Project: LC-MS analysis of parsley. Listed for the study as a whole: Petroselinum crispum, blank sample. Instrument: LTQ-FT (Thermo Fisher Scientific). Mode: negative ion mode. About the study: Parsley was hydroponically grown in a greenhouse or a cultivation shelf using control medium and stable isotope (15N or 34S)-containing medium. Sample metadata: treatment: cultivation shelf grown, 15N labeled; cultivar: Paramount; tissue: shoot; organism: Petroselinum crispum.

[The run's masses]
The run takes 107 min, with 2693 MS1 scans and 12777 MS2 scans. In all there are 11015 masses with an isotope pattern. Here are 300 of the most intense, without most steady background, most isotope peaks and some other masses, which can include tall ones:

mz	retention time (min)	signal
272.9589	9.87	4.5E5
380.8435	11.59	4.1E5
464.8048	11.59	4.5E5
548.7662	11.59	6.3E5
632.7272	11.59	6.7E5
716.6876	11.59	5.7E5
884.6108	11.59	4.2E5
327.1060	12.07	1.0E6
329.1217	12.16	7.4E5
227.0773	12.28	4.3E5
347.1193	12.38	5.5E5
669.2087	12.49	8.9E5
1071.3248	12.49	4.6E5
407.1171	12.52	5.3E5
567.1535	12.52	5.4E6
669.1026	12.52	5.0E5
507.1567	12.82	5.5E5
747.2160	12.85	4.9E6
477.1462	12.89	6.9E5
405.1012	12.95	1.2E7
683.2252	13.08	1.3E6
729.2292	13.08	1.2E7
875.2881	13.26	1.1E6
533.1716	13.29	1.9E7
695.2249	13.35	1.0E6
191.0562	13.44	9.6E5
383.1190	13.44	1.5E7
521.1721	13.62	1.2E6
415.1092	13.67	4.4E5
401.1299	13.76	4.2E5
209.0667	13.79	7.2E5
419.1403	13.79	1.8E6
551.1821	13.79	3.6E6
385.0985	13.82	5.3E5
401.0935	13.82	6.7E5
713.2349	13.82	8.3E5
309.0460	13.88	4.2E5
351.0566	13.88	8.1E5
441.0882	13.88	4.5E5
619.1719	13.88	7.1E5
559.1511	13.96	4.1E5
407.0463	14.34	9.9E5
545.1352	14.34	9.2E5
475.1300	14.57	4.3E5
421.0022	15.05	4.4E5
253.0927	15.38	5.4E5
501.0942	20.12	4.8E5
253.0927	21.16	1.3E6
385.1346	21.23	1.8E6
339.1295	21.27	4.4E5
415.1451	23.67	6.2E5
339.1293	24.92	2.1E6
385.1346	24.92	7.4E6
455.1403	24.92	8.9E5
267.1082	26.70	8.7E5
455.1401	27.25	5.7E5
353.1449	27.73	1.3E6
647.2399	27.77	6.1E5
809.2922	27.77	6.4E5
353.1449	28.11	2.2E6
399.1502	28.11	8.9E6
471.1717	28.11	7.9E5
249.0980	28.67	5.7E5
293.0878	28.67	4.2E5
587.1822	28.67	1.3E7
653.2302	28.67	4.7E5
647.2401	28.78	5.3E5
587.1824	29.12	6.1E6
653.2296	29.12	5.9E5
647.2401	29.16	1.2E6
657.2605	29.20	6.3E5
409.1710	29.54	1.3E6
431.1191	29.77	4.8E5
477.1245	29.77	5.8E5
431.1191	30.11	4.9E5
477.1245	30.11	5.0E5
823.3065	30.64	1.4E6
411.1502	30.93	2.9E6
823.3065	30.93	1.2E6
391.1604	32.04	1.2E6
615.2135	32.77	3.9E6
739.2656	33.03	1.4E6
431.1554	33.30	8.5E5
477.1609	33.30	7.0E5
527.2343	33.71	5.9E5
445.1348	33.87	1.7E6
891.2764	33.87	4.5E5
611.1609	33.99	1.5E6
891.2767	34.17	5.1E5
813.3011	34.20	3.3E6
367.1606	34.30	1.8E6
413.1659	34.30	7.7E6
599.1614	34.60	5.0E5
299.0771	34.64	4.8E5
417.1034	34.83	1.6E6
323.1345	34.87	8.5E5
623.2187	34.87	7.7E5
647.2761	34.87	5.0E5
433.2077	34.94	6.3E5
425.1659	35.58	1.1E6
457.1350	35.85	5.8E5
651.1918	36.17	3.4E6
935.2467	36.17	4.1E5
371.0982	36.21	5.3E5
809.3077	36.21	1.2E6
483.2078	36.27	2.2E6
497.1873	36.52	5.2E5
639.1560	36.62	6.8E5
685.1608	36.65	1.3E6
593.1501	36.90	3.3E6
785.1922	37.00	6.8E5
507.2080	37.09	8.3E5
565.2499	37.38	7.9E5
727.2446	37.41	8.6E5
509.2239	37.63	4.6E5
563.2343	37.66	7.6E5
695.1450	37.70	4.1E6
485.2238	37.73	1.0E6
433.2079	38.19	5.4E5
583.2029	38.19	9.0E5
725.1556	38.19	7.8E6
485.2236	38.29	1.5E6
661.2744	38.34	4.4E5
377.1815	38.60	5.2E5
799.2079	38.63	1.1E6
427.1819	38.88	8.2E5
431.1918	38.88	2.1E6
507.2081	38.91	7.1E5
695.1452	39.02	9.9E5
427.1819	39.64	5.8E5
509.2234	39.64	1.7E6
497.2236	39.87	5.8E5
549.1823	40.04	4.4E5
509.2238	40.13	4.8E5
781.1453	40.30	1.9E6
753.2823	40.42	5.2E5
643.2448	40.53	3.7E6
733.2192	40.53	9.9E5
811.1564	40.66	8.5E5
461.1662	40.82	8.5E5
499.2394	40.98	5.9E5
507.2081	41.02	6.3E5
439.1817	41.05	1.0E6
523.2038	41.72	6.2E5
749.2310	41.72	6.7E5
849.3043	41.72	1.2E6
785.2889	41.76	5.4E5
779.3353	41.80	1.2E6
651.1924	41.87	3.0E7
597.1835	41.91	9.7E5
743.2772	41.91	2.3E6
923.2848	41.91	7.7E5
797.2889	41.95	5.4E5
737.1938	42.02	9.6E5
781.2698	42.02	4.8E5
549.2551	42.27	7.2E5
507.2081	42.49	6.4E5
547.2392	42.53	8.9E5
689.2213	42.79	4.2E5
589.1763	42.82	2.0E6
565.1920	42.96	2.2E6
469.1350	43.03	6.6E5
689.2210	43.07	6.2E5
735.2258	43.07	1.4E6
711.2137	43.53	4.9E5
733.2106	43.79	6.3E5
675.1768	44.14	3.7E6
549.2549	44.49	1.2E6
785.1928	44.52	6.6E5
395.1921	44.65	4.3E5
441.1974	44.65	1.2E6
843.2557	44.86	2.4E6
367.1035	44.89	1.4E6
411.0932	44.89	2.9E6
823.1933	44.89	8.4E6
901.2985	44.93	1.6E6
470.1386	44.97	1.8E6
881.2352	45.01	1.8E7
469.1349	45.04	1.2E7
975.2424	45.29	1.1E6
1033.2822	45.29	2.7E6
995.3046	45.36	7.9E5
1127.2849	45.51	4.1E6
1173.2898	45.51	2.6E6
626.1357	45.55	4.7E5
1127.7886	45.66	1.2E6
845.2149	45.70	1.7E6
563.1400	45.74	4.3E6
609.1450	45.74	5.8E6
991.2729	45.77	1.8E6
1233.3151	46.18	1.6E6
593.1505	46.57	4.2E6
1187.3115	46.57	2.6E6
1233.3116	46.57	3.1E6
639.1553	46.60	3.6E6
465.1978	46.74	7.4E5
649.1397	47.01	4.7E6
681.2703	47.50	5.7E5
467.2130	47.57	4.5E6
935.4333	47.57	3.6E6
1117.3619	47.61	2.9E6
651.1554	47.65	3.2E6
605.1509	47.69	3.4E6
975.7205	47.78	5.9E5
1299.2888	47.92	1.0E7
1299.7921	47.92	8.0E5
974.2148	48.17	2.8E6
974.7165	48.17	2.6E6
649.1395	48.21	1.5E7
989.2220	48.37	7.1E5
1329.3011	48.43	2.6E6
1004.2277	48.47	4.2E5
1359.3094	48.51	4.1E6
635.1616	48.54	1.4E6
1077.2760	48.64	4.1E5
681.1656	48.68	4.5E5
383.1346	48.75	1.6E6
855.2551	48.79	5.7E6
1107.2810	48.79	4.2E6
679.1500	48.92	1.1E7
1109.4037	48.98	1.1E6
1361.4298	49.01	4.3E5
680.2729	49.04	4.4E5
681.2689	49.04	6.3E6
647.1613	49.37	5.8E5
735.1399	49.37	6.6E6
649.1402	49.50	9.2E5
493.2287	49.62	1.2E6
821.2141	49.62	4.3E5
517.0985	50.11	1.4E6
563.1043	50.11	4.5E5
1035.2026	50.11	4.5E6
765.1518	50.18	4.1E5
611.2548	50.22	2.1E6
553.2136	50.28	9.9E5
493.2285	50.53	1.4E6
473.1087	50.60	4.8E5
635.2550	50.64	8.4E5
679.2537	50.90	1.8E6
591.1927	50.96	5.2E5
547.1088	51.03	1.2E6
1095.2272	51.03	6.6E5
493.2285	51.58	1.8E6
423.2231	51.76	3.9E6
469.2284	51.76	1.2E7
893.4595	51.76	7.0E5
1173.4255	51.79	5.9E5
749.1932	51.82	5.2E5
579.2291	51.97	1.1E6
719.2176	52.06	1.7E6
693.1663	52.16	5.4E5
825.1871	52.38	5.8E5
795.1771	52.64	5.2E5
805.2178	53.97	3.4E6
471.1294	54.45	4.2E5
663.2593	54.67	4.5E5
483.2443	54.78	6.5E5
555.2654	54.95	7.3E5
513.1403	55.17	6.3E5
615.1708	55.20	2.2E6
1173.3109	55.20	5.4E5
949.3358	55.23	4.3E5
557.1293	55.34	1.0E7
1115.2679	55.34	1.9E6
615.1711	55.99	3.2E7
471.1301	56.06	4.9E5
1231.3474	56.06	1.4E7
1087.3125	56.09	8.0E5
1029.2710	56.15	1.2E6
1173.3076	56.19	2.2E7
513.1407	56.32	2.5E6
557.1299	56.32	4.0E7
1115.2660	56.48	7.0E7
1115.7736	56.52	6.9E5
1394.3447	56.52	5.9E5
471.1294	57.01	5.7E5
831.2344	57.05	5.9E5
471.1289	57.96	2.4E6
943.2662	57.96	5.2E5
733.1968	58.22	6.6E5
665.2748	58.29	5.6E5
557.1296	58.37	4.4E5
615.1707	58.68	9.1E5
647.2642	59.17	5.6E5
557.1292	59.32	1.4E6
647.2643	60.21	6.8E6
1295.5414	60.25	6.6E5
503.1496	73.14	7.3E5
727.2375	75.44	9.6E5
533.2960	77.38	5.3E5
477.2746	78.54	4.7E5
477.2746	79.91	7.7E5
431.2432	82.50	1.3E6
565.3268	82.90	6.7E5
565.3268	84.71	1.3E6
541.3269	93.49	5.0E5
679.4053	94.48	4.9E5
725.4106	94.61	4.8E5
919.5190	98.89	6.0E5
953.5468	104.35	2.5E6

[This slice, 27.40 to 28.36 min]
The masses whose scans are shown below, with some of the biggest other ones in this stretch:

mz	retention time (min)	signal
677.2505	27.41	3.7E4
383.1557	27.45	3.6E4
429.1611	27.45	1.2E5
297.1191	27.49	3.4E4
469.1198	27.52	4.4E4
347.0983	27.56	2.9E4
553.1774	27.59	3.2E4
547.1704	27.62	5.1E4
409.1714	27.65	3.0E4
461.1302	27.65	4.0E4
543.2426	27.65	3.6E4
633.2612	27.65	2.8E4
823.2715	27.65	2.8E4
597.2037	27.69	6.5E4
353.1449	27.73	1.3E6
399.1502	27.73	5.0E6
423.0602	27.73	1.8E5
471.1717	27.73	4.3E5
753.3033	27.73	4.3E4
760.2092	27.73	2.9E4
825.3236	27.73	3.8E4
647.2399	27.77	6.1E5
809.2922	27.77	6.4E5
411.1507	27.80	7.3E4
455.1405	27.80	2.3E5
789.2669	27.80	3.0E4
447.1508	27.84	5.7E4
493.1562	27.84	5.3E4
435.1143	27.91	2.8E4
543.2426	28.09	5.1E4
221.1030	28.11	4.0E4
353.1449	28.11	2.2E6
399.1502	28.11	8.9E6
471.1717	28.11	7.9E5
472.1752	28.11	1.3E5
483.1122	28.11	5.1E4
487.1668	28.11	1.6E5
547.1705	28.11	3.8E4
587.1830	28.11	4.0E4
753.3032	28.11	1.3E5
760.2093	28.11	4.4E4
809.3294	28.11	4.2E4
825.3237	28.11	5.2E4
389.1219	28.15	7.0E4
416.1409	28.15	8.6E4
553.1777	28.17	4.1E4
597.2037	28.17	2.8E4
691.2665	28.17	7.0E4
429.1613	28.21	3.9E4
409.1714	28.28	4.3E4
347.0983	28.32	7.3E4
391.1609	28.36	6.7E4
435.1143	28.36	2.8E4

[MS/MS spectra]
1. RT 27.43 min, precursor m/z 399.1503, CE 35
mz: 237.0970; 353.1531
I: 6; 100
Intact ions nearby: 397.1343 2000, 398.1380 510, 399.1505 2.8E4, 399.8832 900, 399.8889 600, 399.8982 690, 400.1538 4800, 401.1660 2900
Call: Ion formula probably C15H27O12-. A better scan would help confirm this. Much of the strong signal is not assigned to this ion.

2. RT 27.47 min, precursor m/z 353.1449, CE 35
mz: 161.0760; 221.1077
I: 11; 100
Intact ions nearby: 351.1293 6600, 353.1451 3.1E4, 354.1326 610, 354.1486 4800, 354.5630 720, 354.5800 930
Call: Ion formula probably C14H25O10-. Much of the strong signal is not assigned to this ion.

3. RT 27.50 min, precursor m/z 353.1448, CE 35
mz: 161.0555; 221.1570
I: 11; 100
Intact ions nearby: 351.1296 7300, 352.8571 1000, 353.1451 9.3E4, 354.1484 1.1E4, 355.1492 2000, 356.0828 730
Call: Ion formula C14H25O10-; adduct and structure open. A better scan would help confirm this. Much of the strong signal is not assigned to this ion.

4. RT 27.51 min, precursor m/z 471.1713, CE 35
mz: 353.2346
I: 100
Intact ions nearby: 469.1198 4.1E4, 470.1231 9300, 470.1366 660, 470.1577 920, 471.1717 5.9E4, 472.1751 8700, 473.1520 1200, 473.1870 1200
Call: Ion formula probably C18H31O14-. A better scan would help confirm this. Much of the strong signal is not assigned to this ion.

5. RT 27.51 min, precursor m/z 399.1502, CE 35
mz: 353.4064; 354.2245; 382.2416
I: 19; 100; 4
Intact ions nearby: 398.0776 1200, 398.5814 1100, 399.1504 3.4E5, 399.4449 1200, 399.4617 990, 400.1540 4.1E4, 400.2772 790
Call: Ion formula probably C15H27O12-. A better scan would help confirm this. Much of the strong signal is not assigned to this ion.

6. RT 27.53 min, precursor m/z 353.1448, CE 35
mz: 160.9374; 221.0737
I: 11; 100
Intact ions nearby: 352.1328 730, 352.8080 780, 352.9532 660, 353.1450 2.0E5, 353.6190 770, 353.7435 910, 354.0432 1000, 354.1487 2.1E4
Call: Ion formula C14H25O10-; adduct and structure open. A better scan would help confirm this. Much of the strong signal is not assigned to this ion.

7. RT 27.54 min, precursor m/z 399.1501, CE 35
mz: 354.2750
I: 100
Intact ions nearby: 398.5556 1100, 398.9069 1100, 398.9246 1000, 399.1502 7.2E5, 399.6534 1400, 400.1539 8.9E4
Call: Ion formula probably C15H27O12-. A better scan would help confirm this. Much of the strong signal is not assigned to this ion.

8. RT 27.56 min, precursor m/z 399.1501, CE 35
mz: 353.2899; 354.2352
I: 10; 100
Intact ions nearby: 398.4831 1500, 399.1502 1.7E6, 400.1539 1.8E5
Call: Ion formula probably C15H27O12-. A better scan would help confirm this. Much of the strong signal is not assigned to this ion.

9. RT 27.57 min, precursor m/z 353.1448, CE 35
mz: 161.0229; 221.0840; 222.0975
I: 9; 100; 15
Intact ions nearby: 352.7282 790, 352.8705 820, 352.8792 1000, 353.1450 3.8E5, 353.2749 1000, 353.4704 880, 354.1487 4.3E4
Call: Ion formula probably C14H25O10-. A better scan would help confirm this.

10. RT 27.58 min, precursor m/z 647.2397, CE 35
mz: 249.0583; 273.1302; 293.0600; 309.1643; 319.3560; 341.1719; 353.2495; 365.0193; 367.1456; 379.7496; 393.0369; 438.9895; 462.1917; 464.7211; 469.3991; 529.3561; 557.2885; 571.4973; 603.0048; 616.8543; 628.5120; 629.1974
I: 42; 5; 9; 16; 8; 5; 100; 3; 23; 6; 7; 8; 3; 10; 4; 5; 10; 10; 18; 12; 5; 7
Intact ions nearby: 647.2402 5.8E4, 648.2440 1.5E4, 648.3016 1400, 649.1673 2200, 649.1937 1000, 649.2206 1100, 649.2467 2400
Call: Ranked ion formulas (unconfirmed): C38H35N2O8- 0.37.

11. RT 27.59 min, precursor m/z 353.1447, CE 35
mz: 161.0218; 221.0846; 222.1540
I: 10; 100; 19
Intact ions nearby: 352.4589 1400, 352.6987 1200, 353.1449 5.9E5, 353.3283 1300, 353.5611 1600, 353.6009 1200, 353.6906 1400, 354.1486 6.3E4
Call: Ion formula probably C14H25O10-. A better scan would help confirm this. Much of the strong signal is not assigned to this ion.

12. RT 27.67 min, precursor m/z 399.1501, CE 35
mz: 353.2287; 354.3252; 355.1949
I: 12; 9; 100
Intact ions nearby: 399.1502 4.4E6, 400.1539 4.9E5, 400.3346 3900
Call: Ion formula probably C15H27O12-. A better scan would help confirm this. Much of the strong signal is not assigned to this ion.

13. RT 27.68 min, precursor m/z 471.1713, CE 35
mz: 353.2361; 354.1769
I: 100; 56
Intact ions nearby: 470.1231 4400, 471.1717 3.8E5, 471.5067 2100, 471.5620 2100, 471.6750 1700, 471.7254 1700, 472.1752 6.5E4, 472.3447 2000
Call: Ion formula probably C18H31O14-. A better scan would help confirm this. Much of the strong signal is not assigned to this ion.

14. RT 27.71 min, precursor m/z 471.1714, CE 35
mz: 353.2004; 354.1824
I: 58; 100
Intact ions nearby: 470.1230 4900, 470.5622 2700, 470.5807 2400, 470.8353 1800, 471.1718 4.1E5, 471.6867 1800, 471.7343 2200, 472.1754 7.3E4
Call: Ion formula probably C18H31O14-. A better scan would help confirm this. Much of the strong signal is not assigned to this ion.

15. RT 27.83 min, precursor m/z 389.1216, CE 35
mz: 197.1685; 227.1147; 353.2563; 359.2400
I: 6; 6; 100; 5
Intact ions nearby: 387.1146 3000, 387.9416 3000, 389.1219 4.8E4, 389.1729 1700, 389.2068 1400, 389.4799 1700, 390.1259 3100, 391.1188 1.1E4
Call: Ion formula probably C14H26ClO10-. Another ion of the same compound would help confirm this. Much of the strong signal is not assigned to this ion.

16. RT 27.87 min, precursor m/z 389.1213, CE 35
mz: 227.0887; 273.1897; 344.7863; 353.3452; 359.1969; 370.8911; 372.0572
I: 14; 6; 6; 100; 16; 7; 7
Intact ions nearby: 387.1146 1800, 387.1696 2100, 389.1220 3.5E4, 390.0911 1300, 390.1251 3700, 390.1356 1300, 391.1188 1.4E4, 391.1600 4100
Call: Ion formula probably C14H26ClO10-. Another ion of the same compound would help confirm this. Much of the strong signal is not assigned to this ion.

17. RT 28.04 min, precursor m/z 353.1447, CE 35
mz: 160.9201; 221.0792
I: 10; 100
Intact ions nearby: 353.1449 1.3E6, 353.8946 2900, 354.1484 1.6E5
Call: This mass peaks at the same time as that of scan 15, and together they fit one molecule, C14H26O10, as [M+Cl]- there and [M-H]- here. That would make the ion C14H25O10-.

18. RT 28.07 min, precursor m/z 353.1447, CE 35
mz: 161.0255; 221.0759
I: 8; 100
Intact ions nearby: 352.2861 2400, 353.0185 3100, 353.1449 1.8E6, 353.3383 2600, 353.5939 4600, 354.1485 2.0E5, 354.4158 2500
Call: This mass peaks at the same time as that of scan 15, and the two masses fit one molecule, C14H26O10, as [M+Cl]- there and [M-H]- here. The ion is then C14H25O10-.

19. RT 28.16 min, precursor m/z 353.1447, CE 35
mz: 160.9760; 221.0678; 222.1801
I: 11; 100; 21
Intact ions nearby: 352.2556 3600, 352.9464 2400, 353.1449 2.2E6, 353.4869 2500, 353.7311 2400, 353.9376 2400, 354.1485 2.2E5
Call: This mass peaks at the same time as that of scan 15, and the two masses fit one molecule, C14H26O10, as [M+Cl]- there and [M-H]- here. So this ion is probably C14H25O10-.

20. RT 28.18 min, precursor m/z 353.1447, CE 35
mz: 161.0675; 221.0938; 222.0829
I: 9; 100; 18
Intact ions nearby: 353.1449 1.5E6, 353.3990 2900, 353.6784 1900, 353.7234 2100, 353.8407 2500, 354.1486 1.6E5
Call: This mass peaks at the same time as that of scan 15, and together they fit one molecule, C14H26O10, as [M+Cl]- there and [M-H]- here. That would make the ion C14H25O10-.

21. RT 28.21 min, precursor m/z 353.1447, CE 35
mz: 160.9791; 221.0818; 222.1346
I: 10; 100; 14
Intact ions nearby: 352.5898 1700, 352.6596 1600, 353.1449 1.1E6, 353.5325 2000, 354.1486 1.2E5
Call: This mass peaks at the same time as that of scan 15, and together they fit one molecule, C14H26O10, as [M+Cl]- there and [M-H]- here. [M-H]- of C14H26O10; a weak lead is CCCOC1OC(CO)C(O)C(O)C1OC1OCC(O)C(O)C1O or something close to it. A better scan would help confirm this. Estimated probability 0.67.
Structure candidates for C14H26O10 [M-H]-, most likely first:
CCCOC1OC(CO)C(O)C(O)C1OC1OCC(O)C(O)C1O (0.24)
CCCOC1OC(COC2OCC(O)C(O)C2O)C(O)C(O)C1O (0.03)
other (0.73)
Assigned peaks:
221.0818 = C12H13O4-

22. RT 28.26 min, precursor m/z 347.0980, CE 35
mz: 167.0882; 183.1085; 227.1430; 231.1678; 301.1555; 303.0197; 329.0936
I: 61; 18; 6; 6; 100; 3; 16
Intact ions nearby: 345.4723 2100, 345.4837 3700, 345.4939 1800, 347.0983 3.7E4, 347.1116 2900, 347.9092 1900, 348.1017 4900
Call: Ion formula probably C14H19O10-. A better scan would help confirm this. Much of the strong signal is not assigned to this ion.

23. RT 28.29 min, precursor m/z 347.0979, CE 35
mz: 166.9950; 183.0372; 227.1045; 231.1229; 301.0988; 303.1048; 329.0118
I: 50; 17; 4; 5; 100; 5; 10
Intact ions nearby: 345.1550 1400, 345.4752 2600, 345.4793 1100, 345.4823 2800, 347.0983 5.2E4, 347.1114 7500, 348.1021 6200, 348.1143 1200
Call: Ion formula probably C14H19O10-. Much of the strong signal is not assigned to this ion.

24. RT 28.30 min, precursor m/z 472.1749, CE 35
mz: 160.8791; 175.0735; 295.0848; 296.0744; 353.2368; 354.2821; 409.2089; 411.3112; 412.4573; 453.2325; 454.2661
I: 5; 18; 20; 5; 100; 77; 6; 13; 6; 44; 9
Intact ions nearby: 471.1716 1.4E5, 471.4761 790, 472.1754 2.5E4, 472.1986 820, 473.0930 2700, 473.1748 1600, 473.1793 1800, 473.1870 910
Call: Ion formula probably C18H31O14-. What was isolated is the M+1 isotope of that ion.

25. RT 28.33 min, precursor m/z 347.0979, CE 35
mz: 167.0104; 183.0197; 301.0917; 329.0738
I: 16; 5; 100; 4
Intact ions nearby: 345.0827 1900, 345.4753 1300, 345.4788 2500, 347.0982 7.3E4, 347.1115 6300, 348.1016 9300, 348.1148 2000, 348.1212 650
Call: Ion formula probably C14H19O10-. Estimated probability 0.73.
Assigned peaks:
301.0917 = C13H17O8- (loss of CH2O2)

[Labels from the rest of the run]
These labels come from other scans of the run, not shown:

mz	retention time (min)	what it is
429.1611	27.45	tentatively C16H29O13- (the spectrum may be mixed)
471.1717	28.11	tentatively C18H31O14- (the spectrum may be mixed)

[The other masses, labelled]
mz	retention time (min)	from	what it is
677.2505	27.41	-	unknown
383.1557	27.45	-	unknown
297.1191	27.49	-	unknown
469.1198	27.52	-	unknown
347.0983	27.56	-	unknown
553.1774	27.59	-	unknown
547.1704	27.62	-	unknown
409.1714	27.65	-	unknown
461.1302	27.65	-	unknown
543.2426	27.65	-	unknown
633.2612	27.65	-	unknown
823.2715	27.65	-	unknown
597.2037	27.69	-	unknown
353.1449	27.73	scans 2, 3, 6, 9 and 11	tentatively C14H25O10- (the spectrum may be mixed)
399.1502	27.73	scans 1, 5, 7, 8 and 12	tentatively C15H27O12- (the spectrum may be mixed)
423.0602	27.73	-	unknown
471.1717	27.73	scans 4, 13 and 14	tentatively C18H31O14- (the spectrum may be mixed)
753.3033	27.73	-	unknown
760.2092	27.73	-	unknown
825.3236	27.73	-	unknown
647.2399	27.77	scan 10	unknown
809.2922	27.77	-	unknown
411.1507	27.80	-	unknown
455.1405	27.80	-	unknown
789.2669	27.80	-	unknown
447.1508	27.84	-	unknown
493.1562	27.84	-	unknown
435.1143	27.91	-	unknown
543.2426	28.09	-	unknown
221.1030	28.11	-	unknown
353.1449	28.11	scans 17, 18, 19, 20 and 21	tentatively CCCOC1OC(CO)C(O)C(O)C1OC1OCC(O)C(O)C1O or an isomer, C14H26O10 [M-H]-
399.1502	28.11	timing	probably [M+HCOO]- of the molecule that gives 353.1449 (tentatively CCCOC1OC(CO)C(O)C(O)C1OC1OCC(O)C(O)C1O or an isomer)
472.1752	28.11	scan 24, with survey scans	probably an isotope peak of 471.1717
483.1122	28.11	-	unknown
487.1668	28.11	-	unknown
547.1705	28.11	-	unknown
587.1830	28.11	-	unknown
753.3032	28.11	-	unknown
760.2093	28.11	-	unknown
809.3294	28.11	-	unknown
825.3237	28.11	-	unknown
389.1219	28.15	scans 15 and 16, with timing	probably [M+Cl]- of the molecule that gives 353.1449 (tentatively CCCOC1OC(CO)C(O)C(O)C1OC1OCC(O)C(O)C1O or an isomer)
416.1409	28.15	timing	probably [M+NO3]- of the molecule that gives 353.1449 (tentatively CCCOC1OC(CO)C(O)C(O)C1OC1OCC(O)C(O)C1O or an isomer)
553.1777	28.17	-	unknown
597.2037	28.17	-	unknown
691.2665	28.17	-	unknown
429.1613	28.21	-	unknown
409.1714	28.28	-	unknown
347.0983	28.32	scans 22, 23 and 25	tentatively C14H19O10- (the spectrum may be mixed)
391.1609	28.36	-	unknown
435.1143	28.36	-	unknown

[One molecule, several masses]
- At 28.11 min, 4 masses probably come from one molecule, tentatively CCCOC1OC(CO)C(O)C(O)C1OC1OCC(O)C(O)C1O or an isomer (C14H26O10): 353.1449 [M-H]-, 399.1502 [M+HCOO]-, 389.1219 [M+Cl]- and 416.1409 [M+NO3]-.